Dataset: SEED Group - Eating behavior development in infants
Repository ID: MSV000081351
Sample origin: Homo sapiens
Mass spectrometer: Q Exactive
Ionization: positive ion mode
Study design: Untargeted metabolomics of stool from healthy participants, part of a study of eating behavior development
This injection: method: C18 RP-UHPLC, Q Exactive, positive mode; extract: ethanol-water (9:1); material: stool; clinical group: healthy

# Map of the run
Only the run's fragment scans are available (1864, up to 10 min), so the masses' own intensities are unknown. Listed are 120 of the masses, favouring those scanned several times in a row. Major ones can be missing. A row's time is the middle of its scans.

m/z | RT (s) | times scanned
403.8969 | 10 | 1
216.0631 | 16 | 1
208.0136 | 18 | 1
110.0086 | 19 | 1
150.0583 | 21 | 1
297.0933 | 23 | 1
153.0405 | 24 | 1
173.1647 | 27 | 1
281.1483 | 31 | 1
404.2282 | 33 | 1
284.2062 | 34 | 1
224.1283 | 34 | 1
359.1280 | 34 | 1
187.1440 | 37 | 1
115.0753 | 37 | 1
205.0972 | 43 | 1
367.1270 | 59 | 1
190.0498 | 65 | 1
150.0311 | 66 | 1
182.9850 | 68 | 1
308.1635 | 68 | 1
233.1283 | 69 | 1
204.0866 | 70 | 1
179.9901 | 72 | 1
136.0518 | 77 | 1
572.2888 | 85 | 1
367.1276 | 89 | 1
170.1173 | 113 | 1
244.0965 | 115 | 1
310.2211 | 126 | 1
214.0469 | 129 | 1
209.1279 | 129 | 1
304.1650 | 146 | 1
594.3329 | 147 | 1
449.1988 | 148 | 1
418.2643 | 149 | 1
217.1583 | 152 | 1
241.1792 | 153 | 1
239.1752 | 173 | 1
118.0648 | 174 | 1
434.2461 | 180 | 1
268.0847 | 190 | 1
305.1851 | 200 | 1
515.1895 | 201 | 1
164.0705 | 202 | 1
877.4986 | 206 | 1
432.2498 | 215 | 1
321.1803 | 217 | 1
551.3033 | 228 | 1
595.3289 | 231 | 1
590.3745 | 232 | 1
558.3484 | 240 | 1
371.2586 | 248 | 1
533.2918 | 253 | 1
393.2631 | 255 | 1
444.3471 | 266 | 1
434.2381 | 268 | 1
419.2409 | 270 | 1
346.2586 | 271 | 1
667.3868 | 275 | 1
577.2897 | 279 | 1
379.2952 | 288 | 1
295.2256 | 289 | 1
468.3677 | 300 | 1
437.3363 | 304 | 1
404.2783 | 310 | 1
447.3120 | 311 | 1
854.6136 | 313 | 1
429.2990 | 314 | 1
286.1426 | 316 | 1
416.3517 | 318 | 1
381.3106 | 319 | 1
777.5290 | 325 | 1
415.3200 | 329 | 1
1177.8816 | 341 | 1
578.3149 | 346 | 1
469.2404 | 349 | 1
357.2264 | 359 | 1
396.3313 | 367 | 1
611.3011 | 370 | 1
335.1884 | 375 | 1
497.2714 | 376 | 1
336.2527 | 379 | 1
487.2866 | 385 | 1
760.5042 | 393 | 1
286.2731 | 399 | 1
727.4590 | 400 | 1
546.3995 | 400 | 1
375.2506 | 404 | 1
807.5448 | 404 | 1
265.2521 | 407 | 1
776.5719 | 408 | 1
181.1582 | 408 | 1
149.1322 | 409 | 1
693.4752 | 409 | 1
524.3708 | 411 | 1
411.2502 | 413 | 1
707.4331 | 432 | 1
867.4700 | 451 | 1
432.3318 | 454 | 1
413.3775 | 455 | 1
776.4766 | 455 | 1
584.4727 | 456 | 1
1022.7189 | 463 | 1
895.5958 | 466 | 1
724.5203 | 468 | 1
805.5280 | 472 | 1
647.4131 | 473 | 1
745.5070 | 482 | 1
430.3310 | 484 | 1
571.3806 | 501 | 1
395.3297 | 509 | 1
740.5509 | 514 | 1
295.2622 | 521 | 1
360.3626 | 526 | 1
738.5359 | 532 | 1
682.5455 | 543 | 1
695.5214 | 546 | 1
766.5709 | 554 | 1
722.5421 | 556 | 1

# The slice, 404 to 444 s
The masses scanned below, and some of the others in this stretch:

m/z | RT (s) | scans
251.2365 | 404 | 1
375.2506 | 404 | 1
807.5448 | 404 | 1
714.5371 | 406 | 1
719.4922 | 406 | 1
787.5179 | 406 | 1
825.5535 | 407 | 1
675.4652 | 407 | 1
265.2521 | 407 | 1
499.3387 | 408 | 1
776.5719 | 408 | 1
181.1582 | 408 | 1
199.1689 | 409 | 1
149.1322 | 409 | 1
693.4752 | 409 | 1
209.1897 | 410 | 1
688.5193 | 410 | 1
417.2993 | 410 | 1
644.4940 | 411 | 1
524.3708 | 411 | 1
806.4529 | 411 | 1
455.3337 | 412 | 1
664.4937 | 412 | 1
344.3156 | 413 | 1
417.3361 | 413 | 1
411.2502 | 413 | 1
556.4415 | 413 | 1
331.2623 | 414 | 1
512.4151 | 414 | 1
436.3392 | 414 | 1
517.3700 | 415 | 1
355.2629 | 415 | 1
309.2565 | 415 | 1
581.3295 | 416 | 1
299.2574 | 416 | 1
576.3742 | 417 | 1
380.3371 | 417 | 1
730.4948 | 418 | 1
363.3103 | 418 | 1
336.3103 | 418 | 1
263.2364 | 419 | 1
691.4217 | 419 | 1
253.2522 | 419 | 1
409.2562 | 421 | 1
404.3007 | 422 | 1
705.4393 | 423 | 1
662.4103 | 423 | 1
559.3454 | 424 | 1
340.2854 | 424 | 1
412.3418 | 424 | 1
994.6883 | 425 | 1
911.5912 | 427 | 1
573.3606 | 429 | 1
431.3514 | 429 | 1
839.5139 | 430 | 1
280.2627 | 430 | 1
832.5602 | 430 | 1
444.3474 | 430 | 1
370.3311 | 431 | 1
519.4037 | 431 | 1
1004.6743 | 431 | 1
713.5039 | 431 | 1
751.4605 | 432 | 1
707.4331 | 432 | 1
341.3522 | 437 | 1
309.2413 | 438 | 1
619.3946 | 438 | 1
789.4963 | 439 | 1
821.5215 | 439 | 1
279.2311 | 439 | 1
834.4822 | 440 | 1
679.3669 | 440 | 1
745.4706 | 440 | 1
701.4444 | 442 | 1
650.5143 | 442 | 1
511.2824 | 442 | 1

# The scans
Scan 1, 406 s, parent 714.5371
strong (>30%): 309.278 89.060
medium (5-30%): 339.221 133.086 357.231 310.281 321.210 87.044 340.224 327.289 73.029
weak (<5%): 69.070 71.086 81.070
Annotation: Best ion formula, uncertain: C36H76NO12+. Confidence 0.51.
Peak formulas, by exact mass:
- m/z 69.070 C5H9+
- m/z 71.086 C5H11+
- m/z 73.029 C3H5O2+
- m/z 81.070 C6H9+
- m/z 87.044 C4H7O2+
- m/z 89.060 C4H9O2+
- m/z 133.086 C6H13O3+
- m/z 309.278 C20H37O2+
- m/z 327.289 C20H39O3+
- m/z 339.221 C22H29NO2+•
- m/z 357.231 C22H31NO3+•

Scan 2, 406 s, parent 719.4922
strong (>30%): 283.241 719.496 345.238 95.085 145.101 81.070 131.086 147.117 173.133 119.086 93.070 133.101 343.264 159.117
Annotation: By mass alone: 173.133 C13H17+, 159.117 C12H15+, 147.117 C11H15+, 145.101 C11H13+, 133.101 C10H13+, 131.086 C10H11+, 119.086 C9H11+, 95.085 C7H11+, 93.070 C7H9+, 81.070 C6H9+.

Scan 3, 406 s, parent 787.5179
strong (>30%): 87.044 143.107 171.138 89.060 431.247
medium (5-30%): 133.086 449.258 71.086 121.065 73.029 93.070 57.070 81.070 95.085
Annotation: By mass alone: 171.138 C10H19O2+, 143.107 C8H15O2+, 133.086 C6H13O3+, 121.065 C8H9O+, 95.085 C7H11+, 93.070 C7H9+, 89.060 C4H9O2+, 87.044 C4H7O2+, 81.070 C6H9+, 73.029 C3H5O2+, 71.086 C5H11+, 57.070 C4H9+. Commonly read as 133.086 (polyethylene glycol unit), 89.060 (polyethylene glycol unit), though other structures fit.

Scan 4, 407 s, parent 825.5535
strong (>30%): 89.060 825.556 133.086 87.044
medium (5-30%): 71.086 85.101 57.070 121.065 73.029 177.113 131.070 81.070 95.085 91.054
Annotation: Ion C40H82NaO15+, likely [M+Na]+ of C40H82O15; structure open. Another ion of the same compound would help confirm this. Confidence 0.78.
Peak formulas, by exact mass:
- m/z 57.070 C4H9+
- m/z 71.086 C5H11+
- m/z 73.029 C3H5O2+
- m/z 81.070 C6H9+
- m/z 85.101 C6H13+
- m/z 87.044 C4H7O2+
- m/z 89.060 C4H9O2+
- m/z 91.054 C7H7+
- m/z 95.085 C7H11+
- m/z 121.065 C8H9O+
- m/z 131.070 C6H11O3+
- m/z 133.086 C6H13O3+
- m/z 177.113 C8H17O4+
- m/z 825.556 precursor

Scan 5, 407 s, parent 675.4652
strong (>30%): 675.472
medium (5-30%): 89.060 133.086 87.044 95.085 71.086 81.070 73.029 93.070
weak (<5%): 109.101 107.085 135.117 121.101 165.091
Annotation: Candidate ion formulas, none certain: C36H67O11+, score 0.60. The first would be C36H66O11 as [M+H]+. If C36H67O11+: assigned product ions: 165.091 C10H13O2+, 135.117 C10H15+, 133.086 C6H13O3+, 121.101 C9H13+, 109.101 C8H13+, 107.085 C8H11+, 95.085 C7H11+, 93.070 C7H9+, 89.060 C4H9O2+, 87.044 C4H7O2+, 81.070 C6H9+, 73.029 C3H5O2+, 71.086 C5H11+.

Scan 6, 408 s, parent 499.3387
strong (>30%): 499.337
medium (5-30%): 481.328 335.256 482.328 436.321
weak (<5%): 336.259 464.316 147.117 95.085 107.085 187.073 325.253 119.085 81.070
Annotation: Best ion formula, uncertain: C29H48NaO5+. Confidence 0.62.
Peak formulas, by exact mass:
- m/z 81.070 C6H9+
- m/z 95.085 C7H11+
- m/z 107.085 C8H11+
- m/z 119.085 C9H11+
- m/z 147.117 C11H15+
- m/z 187.073 C10H12NaO2+
- m/z 325.253 C23H33O+
- m/z 335.256 C19H36NaO3+
- m/z 481.328 C29H46NaO4+
- m/z 499.337 precursor

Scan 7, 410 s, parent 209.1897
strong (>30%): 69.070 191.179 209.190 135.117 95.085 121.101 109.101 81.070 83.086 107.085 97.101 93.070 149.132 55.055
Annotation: Ion C14H25O+, likely [M+H-H2O]+ of C14H26O2; structure open. Confidence 0.89. Class: Fatty Acyls.
Peak formulas, by exact mass:
- m/z 55.055 C4H7+
- m/z 69.070 C5H9+
- m/z 81.070 C6H9+
- m/z 83.086 C6H11+
- m/z 93.070 C7H9+
- m/z 95.085 C7H11+
- m/z 97.101 C7H13+
- m/z 107.085 C8H11+
- m/z 109.101 C8H13+
- m/z 121.101 C9H13+
- m/z 135.117 C10H15+
- m/z 149.132 C11H17+
- m/z 191.179 C14H23+
- m/z 209.190 precursor

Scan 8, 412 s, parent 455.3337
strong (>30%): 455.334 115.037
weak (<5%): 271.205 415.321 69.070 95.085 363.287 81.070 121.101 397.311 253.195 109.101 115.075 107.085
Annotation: Ion C24H48NaO6+, likely [M+Na]+ of C24H48O6; structure open. This scan alone may not settle the call. Confidence 0.93.
Peak formulas, by exact mass:
- m/z 69.070 C5H9+
- m/z 81.070 C6H9+
- m/z 95.085 C7H11+
- m/z 107.085 C8H11+
- m/z 109.101 C8H13+
- m/z 115.037 C3H8NaO3+
- m/z 115.075 C6H11O2+
- m/z 121.101 C9H13+
- m/z 455.334 precursor

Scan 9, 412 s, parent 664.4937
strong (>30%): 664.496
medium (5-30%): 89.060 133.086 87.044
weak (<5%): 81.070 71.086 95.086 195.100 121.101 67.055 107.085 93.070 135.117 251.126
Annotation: By mass alone: 135.117 C10H15+, 133.086 C6H13O3+, 121.101 C9H13+, 107.085 C8H11+, 95.086 C7H11+, 93.070 C7H9+, 89.060 C4H9O2+, 87.044 C4H7O2+, 81.070 C6H9+, 71.086 C5H11+, 67.055 C5H7+. Commonly read as 133.086 (polyethylene glycol unit), 89.060 (polyethylene glycol unit), though other structures fit.

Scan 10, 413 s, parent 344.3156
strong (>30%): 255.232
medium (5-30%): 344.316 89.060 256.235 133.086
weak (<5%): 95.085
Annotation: Ion C20H42NO3+, likely [M]+ of C20H42NO3; structure open. Confidence 0.73.
Possible structures for C20H42NO3 [M]+ (probability):
- 13% CCCCCCCCCCCCCC(=O)OCC[N+](C)(C)CCO (in silico)
- 87% none of these
Peak formulas, by exact mass:
- m/z 255.232 C16H31O2+
- m/z 344.316 precursor

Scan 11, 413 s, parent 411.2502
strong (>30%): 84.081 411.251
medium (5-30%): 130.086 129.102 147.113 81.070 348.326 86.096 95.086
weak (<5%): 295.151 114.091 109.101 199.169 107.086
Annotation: By mass alone: 147.113 C6H15N2O2+, 130.086 C6H12NO2+, 129.102 C6H13N2O+, 95.086 C7H11+, 86.096 C5H12N+, 84.081 C5H10N+, 81.070 C6H9+. Commonly read as 84.081 (lysine or pipecolate immonium), though other structures fit. Candidate ion formulas, none certain: C22H31N6O2+, score 0.11.

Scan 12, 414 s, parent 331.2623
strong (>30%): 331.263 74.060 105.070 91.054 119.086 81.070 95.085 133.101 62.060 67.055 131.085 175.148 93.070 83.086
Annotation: The ion is C22H35O2+. Confidence 1.00.
Peak formulas, by exact mass:
- m/z 67.055 C5H7+
- m/z 81.070 C6H9+
- m/z 83.086 C6H11+
- m/z 91.054 C7H7+
- m/z 93.070 C7H9+
- m/z 95.085 C7H11+
- m/z 105.070 C8H9+
- m/z 119.086 C9H11+
- m/z 131.085 C10H11+
- m/z 133.101 C10H13+
- m/z 175.148 C13H19+
- m/z 331.263 precursor

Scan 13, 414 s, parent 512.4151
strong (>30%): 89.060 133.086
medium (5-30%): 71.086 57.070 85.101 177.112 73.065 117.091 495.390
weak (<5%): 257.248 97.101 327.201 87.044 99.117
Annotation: Tentatively Dodecylheptaglycol, CCCCCCCCCCCCOCCOCCOCCOCCOCCOCCOCCO or a related isomer (C26H54O8, [M+NH4]+). Confidence 0.54. Class: Organooxygen compounds.
Peak formulas, by exact mass:
- m/z 57.070 C4H9+
- m/z 71.086 C5H11+
- m/z 73.065 C4H9O+
- m/z 85.101 C6H13+
- m/z 89.060 C4H9O2+
- m/z 97.101 C7H13+
- m/z 117.091 C6H13O2+
- m/z 133.086 C6H13O3+
- m/z 177.112 C8H17O4+
- m/z 257.248 C16H33O2+
- m/z 327.201 C14H31O8+
- m/z 495.390 C26H55O8+

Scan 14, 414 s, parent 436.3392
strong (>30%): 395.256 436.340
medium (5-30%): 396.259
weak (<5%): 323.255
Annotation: The ion is C24H47NNaO4+. This scan alone may not settle the call. Much of the strong signal is not assigned to this ion.

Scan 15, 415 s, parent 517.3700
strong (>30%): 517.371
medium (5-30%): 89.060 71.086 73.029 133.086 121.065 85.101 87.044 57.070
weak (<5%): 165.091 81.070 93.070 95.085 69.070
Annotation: Elutes with scan 13, and the two masses fit one molecule, C26H54O8, as [M+NH4]+ there and [M+Na]+ here. So this ion is probably C26H54NaO8+.
Peak formulas, by exact mass:
- m/z 57.070 C4H9+
- m/z 69.070 C5H9+
- m/z 71.086 C5H11+
- m/z 73.029 C3H5O2+
- m/z 81.070 C6H9+
- m/z 85.101 C6H13+
- m/z 87.044 C4H7O2+
- m/z 89.060 C4H9O2+
- m/z 93.070 C7H9+
- m/z 95.085 C7H11+
- m/z 121.065 C8H9O+
- m/z 133.086 C6H13O3+
- m/z 165.091 C10H13O2+
- m/z 517.371 precursor

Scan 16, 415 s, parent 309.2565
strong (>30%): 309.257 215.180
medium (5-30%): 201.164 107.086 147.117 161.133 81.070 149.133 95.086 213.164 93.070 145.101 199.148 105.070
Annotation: Best ion formula, uncertain: C23H33+. Confidence 0.78.
Peak formulas, by exact mass:
- m/z 81.070 C6H9+
- m/z 93.070 C7H9+
- m/z 95.086 C7H11+
- m/z 105.070 C8H9+
- m/z 107.086 C8H11+
- m/z 145.101 C11H13+
- m/z 147.117 C11H15+
- m/z 149.133 C11H17+
- m/z 161.133 C12H17+
- m/z 199.148 C15H19+
- m/z 201.164 C15H21+
- m/z 213.164 C16H21+
- m/z 215.180 C16H23+
- m/z 309.257 precursor

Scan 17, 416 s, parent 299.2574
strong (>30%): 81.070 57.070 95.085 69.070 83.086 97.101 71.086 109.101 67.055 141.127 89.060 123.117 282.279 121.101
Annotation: Ion C18H35O3+, likely [M+H]+ of C18H34O3; structure open. Confidence 0.82.
Peak formulas, by exact mass:
- m/z 57.070 C4H9+
- m/z 67.055 C5H7+
- m/z 69.070 C5H9+
- m/z 71.086 C5H11+
- m/z 81.070 C6H9+
- m/z 83.086 C6H11+
- m/z 95.085 C7H11+
- m/z 97.101 C7H13+
- m/z 109.101 C8H13+
- m/z 121.101 C9H13+
- m/z 123.117 C9H15+
- m/z 141.127 C9H17O+

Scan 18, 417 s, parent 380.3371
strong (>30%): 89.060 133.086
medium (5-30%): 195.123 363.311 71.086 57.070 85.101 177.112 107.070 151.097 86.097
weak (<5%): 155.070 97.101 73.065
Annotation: Likely 3,6,9,12-Tetraoxatetracosan-1-ol, CCCCCCCCCCCCOCCOCCOCCOCCO or a close isomer (C20H42O5, [M+NH4]+). Confidence 0.80.
Peak formulas, by exact mass:
- m/z 57.070 C4H9+
- m/z 71.086 C5H11+
- m/z 85.101 C6H13+
- m/z 107.070 C4H11O3+
- m/z 151.097 C6H15O4+
- m/z 195.123 C8H19O5+
- m/z 363.311 C20H43O5+

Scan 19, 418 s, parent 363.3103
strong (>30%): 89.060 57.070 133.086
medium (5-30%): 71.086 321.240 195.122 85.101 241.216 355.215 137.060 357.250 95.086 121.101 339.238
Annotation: Elutes with scan 18, and the two masses fit one molecule, C20H42O5, as [M+NH4]+ there and [M+H]+ here. Tentatively 3,6,9,12-Tetraoxatetracosan-1-ol, CCCCCCCCCCCCOCCOCCOCCOCCO or a related isomer (C20H42O5, [M+H]+). Confidence 0.61. Class: Organooxygen compounds.
Peak formulas, by exact mass:
- m/z 57.070 C4H9+
- m/z 71.086 C5H11+
- m/z 85.101 C6H13+
- m/z 95.086 C7H11+
- m/z 121.101 C9H13+
- m/z 195.122 C8H19O5+

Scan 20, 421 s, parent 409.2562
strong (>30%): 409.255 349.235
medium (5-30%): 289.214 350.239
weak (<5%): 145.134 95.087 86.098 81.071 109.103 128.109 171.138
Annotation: Ion C21H38NaO6+, likely [M+Na]+ of C21H38O6; structure open. This scan alone may not settle the call. Confidence 0.92.
Peak formulas, by exact mass:
- m/z 289.214 C17H30NaO2+
- m/z 349.235 C19H34NaO4+
- m/z 409.255 precursor

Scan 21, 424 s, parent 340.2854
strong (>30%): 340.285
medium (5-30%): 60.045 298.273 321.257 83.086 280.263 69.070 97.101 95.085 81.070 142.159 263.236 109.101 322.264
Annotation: Ion C20H38NO3+, likely [M+H]+ of C20H37NO3; structure open. Confidence 0.79.
Peak formulas, by exact mass:
- m/z 60.045 C2H6NO+
- m/z 69.070 C5H9+
- m/z 81.070 C6H9+
- m/z 83.086 C6H11+
- m/z 95.085 C7H11+
- m/z 97.101 C7H13+
- m/z 109.101 C8H13+
- m/z 142.159 C9H20N+
- m/z 263.236 C18H31O+
- m/z 280.263 C18H34NO+
- m/z 298.273 C18H36NO2+
- m/z 340.285 precursor

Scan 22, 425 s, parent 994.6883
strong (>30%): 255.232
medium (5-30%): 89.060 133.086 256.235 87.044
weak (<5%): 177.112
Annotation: Tentatively CCCCCCCCCCCCCC(=O)OCCOCCOCCOCCOCCOCCOCCOCCOCCOCCOCCOCCOCCOCCOCCOCCOCCO or a related isomer (C48H96O19, [M+NH4]+). Confidence 0.69.
Peak formulas, by exact mass:
- m/z 87.044 C4H7O2+
- m/z 89.060 C4H9O2+
- m/z 133.086 C6H13O3+
- m/z 255.232 C16H31O2+

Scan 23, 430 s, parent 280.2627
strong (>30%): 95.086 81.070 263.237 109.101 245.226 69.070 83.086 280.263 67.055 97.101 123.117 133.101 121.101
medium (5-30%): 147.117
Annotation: Likely the lipid FA 18:2 amide (C18H33NO, [M+H]+). Confidence 0.78.
Peak formulas, by exact mass:
- m/z 67.055 C5H7+
- m/z 69.070 C5H9+
- m/z 81.070 C6H9+
- m/z 83.086 C6H11+
- m/z 95.086 C7H11+
- m/z 97.101 C7H13+
- m/z 109.101 C8H13+
- m/z 121.101 C9H13+
- m/z 123.117 C9H15+
- m/z 133.101 C10H13+
- m/z 147.117 C11H15+
- m/z 245.226 C18H29+
- m/z 263.237 C18H31O+
- m/z 280.263 precursor

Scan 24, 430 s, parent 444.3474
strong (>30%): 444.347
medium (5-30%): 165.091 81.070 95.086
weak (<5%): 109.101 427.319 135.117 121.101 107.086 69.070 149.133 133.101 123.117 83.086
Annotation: The ion is C28H46NO3+. This scan alone may not settle the call. Confidence 0.94.
Peak formulas, by exact mass:
- m/z 69.070 C5H9+
- m/z 81.070 C6H9+
- m/z 83.086 C6H11+
- m/z 95.086 C7H11+
- m/z 107.086 C8H11+
- m/z 109.101 C8H13+
- m/z 121.101 C9H13+
- m/z 123.117 C9H15+
- m/z 133.101 C10H13+
- m/z 135.117 C10H15+
- m/z 149.133 C11H17+
- m/z 165.091 C10H13O2+
- m/z 427.319 C28H43O3+
- m/z 444.347 precursor

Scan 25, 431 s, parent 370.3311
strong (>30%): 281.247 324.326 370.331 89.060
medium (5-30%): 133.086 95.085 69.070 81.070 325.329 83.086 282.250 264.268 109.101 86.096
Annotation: Ion C22H44NO3+, likely [M+H]+ of C22H43NO3; structure open. Confidence 0.82.
Peak formulas, by exact mass:
- m/z 69.070 C5H9+
- m/z 81.070 C6H9+
- m/z 83.086 C6H11+
- m/z 86.096 C5H12N+
- m/z 95.085 C7H11+
- m/z 109.101 C8H13+
- m/z 264.268 C18H34N+
- m/z 281.247 C18H33O2+
- m/z 324.326 C21H42NO+
- m/z 370.331 precursor

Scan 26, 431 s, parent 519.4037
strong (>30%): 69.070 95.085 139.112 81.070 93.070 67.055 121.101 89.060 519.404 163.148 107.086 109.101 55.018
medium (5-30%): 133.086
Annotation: Ion C32H55O5+, likely [M+H]+ of C32H54O5; structure open. Confidence 0.73.
Peak formulas, by exact mass:
- m/z 55.018 C3H3O+
- m/z 67.055 C5H7+
- m/z 69.070 C5H9+
- m/z 81.070 C6H9+
- m/z 93.070 C7H9+
- m/z 95.085 C7H11+
- m/z 107.086 C8H11+
- m/z 109.101 C8H13+
- m/z 121.101 C9H13+
- m/z 139.112 C9H15O+
- m/z 163.148 C12H19+
- m/z 519.404 precursor

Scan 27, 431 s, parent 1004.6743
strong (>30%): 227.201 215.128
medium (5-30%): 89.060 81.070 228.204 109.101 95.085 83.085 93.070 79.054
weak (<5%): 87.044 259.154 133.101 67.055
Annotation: By mass alone: 109.101 C8H13+, 95.085 C7H11+, 93.070 C7H9+, 89.060 C4H9O2+, 83.085 C6H11+, 81.070 C6H9+, 79.054 C6H7+.

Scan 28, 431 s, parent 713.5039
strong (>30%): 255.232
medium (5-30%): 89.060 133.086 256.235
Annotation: Likely CCCCCCCCCCCCCC(=O)OCCOCCOCCOCCOCCOCCOCCOCCOCCOCCOCCO or a close isomer (C36H72O13, [M+H]+). Confidence 0.72.
Peak formulas, by exact mass:
- m/z 89.060 C4H9O2+
- m/z 133.086 C6H13O3+
- m/z 255.232 C16H31O2+

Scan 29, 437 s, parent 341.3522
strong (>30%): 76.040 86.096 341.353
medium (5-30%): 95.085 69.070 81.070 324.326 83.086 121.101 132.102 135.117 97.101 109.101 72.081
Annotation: Ion C21H45N2O+, likely [M+H]+ of C21H44N2O; structure open. Confidence 0.82.
Peak formulas, by exact mass:
- m/z 69.070 C5H9+
- m/z 72.081 C4H10N+
- m/z 81.070 C6H9+
- m/z 83.086 C6H11+
- m/z 86.096 C5H12N+
- m/z 95.085 C7H11+
- m/z 97.101 C7H13+
- m/z 109.101 C8H13+
- m/z 121.101 C9H13+
- m/z 135.117 C10H15+
- m/z 324.326 C21H42NO+
- m/z 341.353 precursor

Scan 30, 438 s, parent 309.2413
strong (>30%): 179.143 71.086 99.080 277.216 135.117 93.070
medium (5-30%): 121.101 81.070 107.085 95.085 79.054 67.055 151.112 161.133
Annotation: A weak lead: FA 18:3;O methyl ester, C19H32O3, [M+H]+. Confidence 0.65.
Peak formulas, by exact mass:
- m/z 67.055 C5H7+
- m/z 71.086 C5H11+
- m/z 79.054 C6H7+
- m/z 81.070 C6H9+
- m/z 93.070 C7H9+
- m/z 95.085 C7H11+
- m/z 99.080 C6H11O+
- m/z 107.085 C8H11+
- m/z 121.101 C9H13+
- m/z 135.117 C10H15+
- m/z 151.112 C10H15O+
- m/z 161.133 C12H17+
- m/z 179.143 C12H19O+
- m/z 277.216 C18H29O2+

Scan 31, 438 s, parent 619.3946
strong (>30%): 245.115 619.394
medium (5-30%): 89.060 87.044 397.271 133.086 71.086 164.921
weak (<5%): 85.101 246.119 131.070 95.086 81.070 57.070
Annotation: Best ion formula, uncertain: C30H58NaO11+. The selected precursor is its M+2 isotope peak. Confidence 0.57.

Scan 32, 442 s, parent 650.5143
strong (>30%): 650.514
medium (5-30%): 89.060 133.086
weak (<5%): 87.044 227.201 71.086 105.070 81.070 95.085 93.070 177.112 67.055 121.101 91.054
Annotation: By mass alone: 133.086 C6H13O3+, 121.101 C9H13+, 105.070 C8H9+, 95.085 C7H11+, 93.070 C7H9+, 91.054 C7H7+, 89.060 C4H9O2+, 87.044 C4H7O2+, 81.070 C6H9+, 71.086 C5H11+, 67.055 C5H7+. Commonly read as 133.086 (polyethylene glycol unit), 91.054 (benzyl or tropylium), 89.060 (polyethylene glycol unit), though other structures fit.

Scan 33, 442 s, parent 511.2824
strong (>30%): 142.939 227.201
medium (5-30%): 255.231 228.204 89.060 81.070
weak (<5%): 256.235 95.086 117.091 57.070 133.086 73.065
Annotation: By mass alone: 89.060 C4H9O2+, 81.070 C6H9+.

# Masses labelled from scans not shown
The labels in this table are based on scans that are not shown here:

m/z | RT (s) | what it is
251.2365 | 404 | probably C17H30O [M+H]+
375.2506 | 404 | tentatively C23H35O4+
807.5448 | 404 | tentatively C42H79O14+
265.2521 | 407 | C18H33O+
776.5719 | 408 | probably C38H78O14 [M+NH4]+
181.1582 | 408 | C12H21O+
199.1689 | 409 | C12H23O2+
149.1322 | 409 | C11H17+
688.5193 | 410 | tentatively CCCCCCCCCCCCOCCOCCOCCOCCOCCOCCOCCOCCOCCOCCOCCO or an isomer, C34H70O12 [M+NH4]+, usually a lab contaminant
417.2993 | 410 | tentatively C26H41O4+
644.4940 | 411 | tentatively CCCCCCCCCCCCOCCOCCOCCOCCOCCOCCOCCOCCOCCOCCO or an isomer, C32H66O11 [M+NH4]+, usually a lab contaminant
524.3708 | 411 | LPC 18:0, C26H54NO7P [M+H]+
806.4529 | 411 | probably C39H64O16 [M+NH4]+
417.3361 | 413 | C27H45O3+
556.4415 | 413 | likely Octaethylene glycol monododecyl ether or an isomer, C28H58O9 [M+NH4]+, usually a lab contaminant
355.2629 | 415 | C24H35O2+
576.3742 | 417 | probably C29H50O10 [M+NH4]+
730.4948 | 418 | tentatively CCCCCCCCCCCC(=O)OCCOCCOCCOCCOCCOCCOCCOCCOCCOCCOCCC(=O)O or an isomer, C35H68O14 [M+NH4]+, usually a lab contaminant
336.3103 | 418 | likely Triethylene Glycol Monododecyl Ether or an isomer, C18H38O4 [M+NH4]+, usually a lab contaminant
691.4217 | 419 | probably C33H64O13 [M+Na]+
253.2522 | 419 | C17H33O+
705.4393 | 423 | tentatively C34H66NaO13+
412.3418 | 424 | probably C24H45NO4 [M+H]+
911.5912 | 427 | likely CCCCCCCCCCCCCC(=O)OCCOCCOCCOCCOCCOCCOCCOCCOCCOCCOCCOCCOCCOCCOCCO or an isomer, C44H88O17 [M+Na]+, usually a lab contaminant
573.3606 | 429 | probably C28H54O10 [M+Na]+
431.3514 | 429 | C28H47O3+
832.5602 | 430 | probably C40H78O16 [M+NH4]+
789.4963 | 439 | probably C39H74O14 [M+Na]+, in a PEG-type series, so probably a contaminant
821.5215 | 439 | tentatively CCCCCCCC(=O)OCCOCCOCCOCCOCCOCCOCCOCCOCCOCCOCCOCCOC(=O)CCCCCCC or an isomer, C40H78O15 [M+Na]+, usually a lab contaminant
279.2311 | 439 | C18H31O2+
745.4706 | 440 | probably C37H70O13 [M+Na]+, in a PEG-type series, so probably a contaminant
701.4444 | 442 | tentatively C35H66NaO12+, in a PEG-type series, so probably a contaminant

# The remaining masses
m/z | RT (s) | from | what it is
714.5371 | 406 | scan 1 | tentatively C36H76NO12+
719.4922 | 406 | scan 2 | unlabelled
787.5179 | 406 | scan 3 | unlabelled
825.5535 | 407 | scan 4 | probably C40H82O15 [M+Na]+
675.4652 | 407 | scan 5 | unlabelled
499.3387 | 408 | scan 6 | tentatively C29H48NaO5+
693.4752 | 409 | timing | probably [M+Na]+ of the molecule that gives 688.5193 (C34H70O12), usually a lab contaminant
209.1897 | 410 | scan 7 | probably C14H26O2 [M+H-H2O]+
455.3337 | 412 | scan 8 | probably C24H48O6 [M+Na]+
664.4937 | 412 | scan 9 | unlabelled
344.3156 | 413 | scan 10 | probably C20H42NO3 [M]+
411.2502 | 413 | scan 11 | unlabelled
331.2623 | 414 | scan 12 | C22H35O2+
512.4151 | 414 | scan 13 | tentatively Dodecylheptaglycol or an isomer, C26H54O8 [M+NH4]+, usually a lab contaminant
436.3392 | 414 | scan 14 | probably C24H47NNaO4+ (the spectrum may be mixed)
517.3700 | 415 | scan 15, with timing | probably [M+Na]+ of the molecule that gives 512.4151 (tentatively Dodecylheptaglycol or an isomer), usually a lab contaminant
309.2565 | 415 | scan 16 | tentatively C23H33+
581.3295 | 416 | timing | probably [M+Na]+ of the molecule that gives 576.3742 (C29H50O10)
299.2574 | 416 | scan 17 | probably C18H34O3 [M+H]+
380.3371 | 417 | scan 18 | likely 3,6,9,12-Tetraoxatetracosan-1-ol or an isomer, C20H42O5 [M+NH4]+, usually a lab contaminant
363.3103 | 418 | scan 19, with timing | probably [M+H]+ of the molecule that gives 380.3371 (likely 3,6,9,12-Tetraoxatetracosan-1-ol or an isomer), usually a lab contaminant
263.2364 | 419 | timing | probably [M+H-2H2O]+ of the molecule that gives 299.2574 (C18H34O3)
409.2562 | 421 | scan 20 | probably C21H38O6 [M+Na]+
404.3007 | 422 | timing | probably [M+NH4]+ of the molecule that gives 409.2562 (C21H38O6)
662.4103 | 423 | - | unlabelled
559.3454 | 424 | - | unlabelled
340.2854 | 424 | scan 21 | probably C20H37NO3 [M+H]+
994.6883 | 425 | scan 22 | tentatively CCCCCCCCCCCCCC(=O)OCCOCCOCCOCCOCCOCCOCCOCCOCCOCCOCCOCCOCCOCCOCCOCCOCCO or an isomer, C48H96O19 [M+NH4]+, usually a lab contaminant
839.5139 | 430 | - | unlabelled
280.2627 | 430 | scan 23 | likely FA 18:2 amide, C18H33NO [M+H]+
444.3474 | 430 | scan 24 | probably C28H46NO3+
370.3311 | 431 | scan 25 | probably C22H43NO3 [M+H]+
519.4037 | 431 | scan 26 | probably C32H54O5 [M+H]+
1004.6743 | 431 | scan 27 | unlabelled
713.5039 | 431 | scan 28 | likely CCCCCCCCCCCCCC(=O)OCCOCCOCCOCCOCCOCCOCCOCCOCCOCCOCCO or an isomer, C36H72O13 [M+H]+, usually a lab contaminant
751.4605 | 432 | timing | probably [M+K]+ of the molecule that gives 713.5039 (C36H72O13), usually a lab contaminant
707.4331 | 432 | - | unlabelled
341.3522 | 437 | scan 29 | probably C21H44N2O [M+H]+
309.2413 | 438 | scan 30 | tentatively FA 18:3;O methyl ester, C19H32O3 [M+H]+
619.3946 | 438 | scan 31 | perhaps an isotope peak of C30H58NaO11+
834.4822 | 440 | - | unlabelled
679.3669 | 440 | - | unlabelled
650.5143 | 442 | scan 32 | unlabelled
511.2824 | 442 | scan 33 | unlabelled

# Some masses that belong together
- At 410 s, 2 masses probably come from one molecule, tentatively CCCCCCCCCCCCOCCOCCOCCOCCOCCOCCOCCOCCOCCOCCOCCO or an isomer (C34H70O12), usually a lab contaminant: 688.5193 [M+NH4]+ and 693.4752 [M+Na]+.
- At 414 s, 2 masses probably come from one molecule, tentatively Dodecylheptaglycol or an isomer (C26H54O8), usually a lab contaminant: 512.4151 [M+NH4]+ and 517.3700 [M+Na]+.
- At 416 s, 2 masses probably come from one molecule, C18H34O3: 299.2574 [M+H]+ and 263.2364 [M+H-2H2O]+.
- At 417 s, 2 masses probably come from one molecule, C29H50O10: 576.3742 [M+NH4]+ and 581.3295 [M+Na]+.
- At 417 s, 2 masses probably come from one molecule, likely 3,6,9,12-Tetraoxatetracosan-1-ol or an isomer (C20H42O5), usually a lab contaminant: 380.3371 [M+NH4]+ and 363.3103 [M+H]+.
- At 421 s, 2 masses probably come from one molecule, C21H38O6: 409.2562 [M+Na]+ and 404.3007 [M+NH4]+.
- At 431 s, 2 masses probably come from one molecule, likely CCCCCCCCCCCCCC(=O)OCCOCCOCCOCCOCCOCCOCCOCCOCCOCCOCCO or an isomer (C36H72O13), usually a lab contaminant: 713.5039 [M+H]+ and 751.4605 [M+K]+.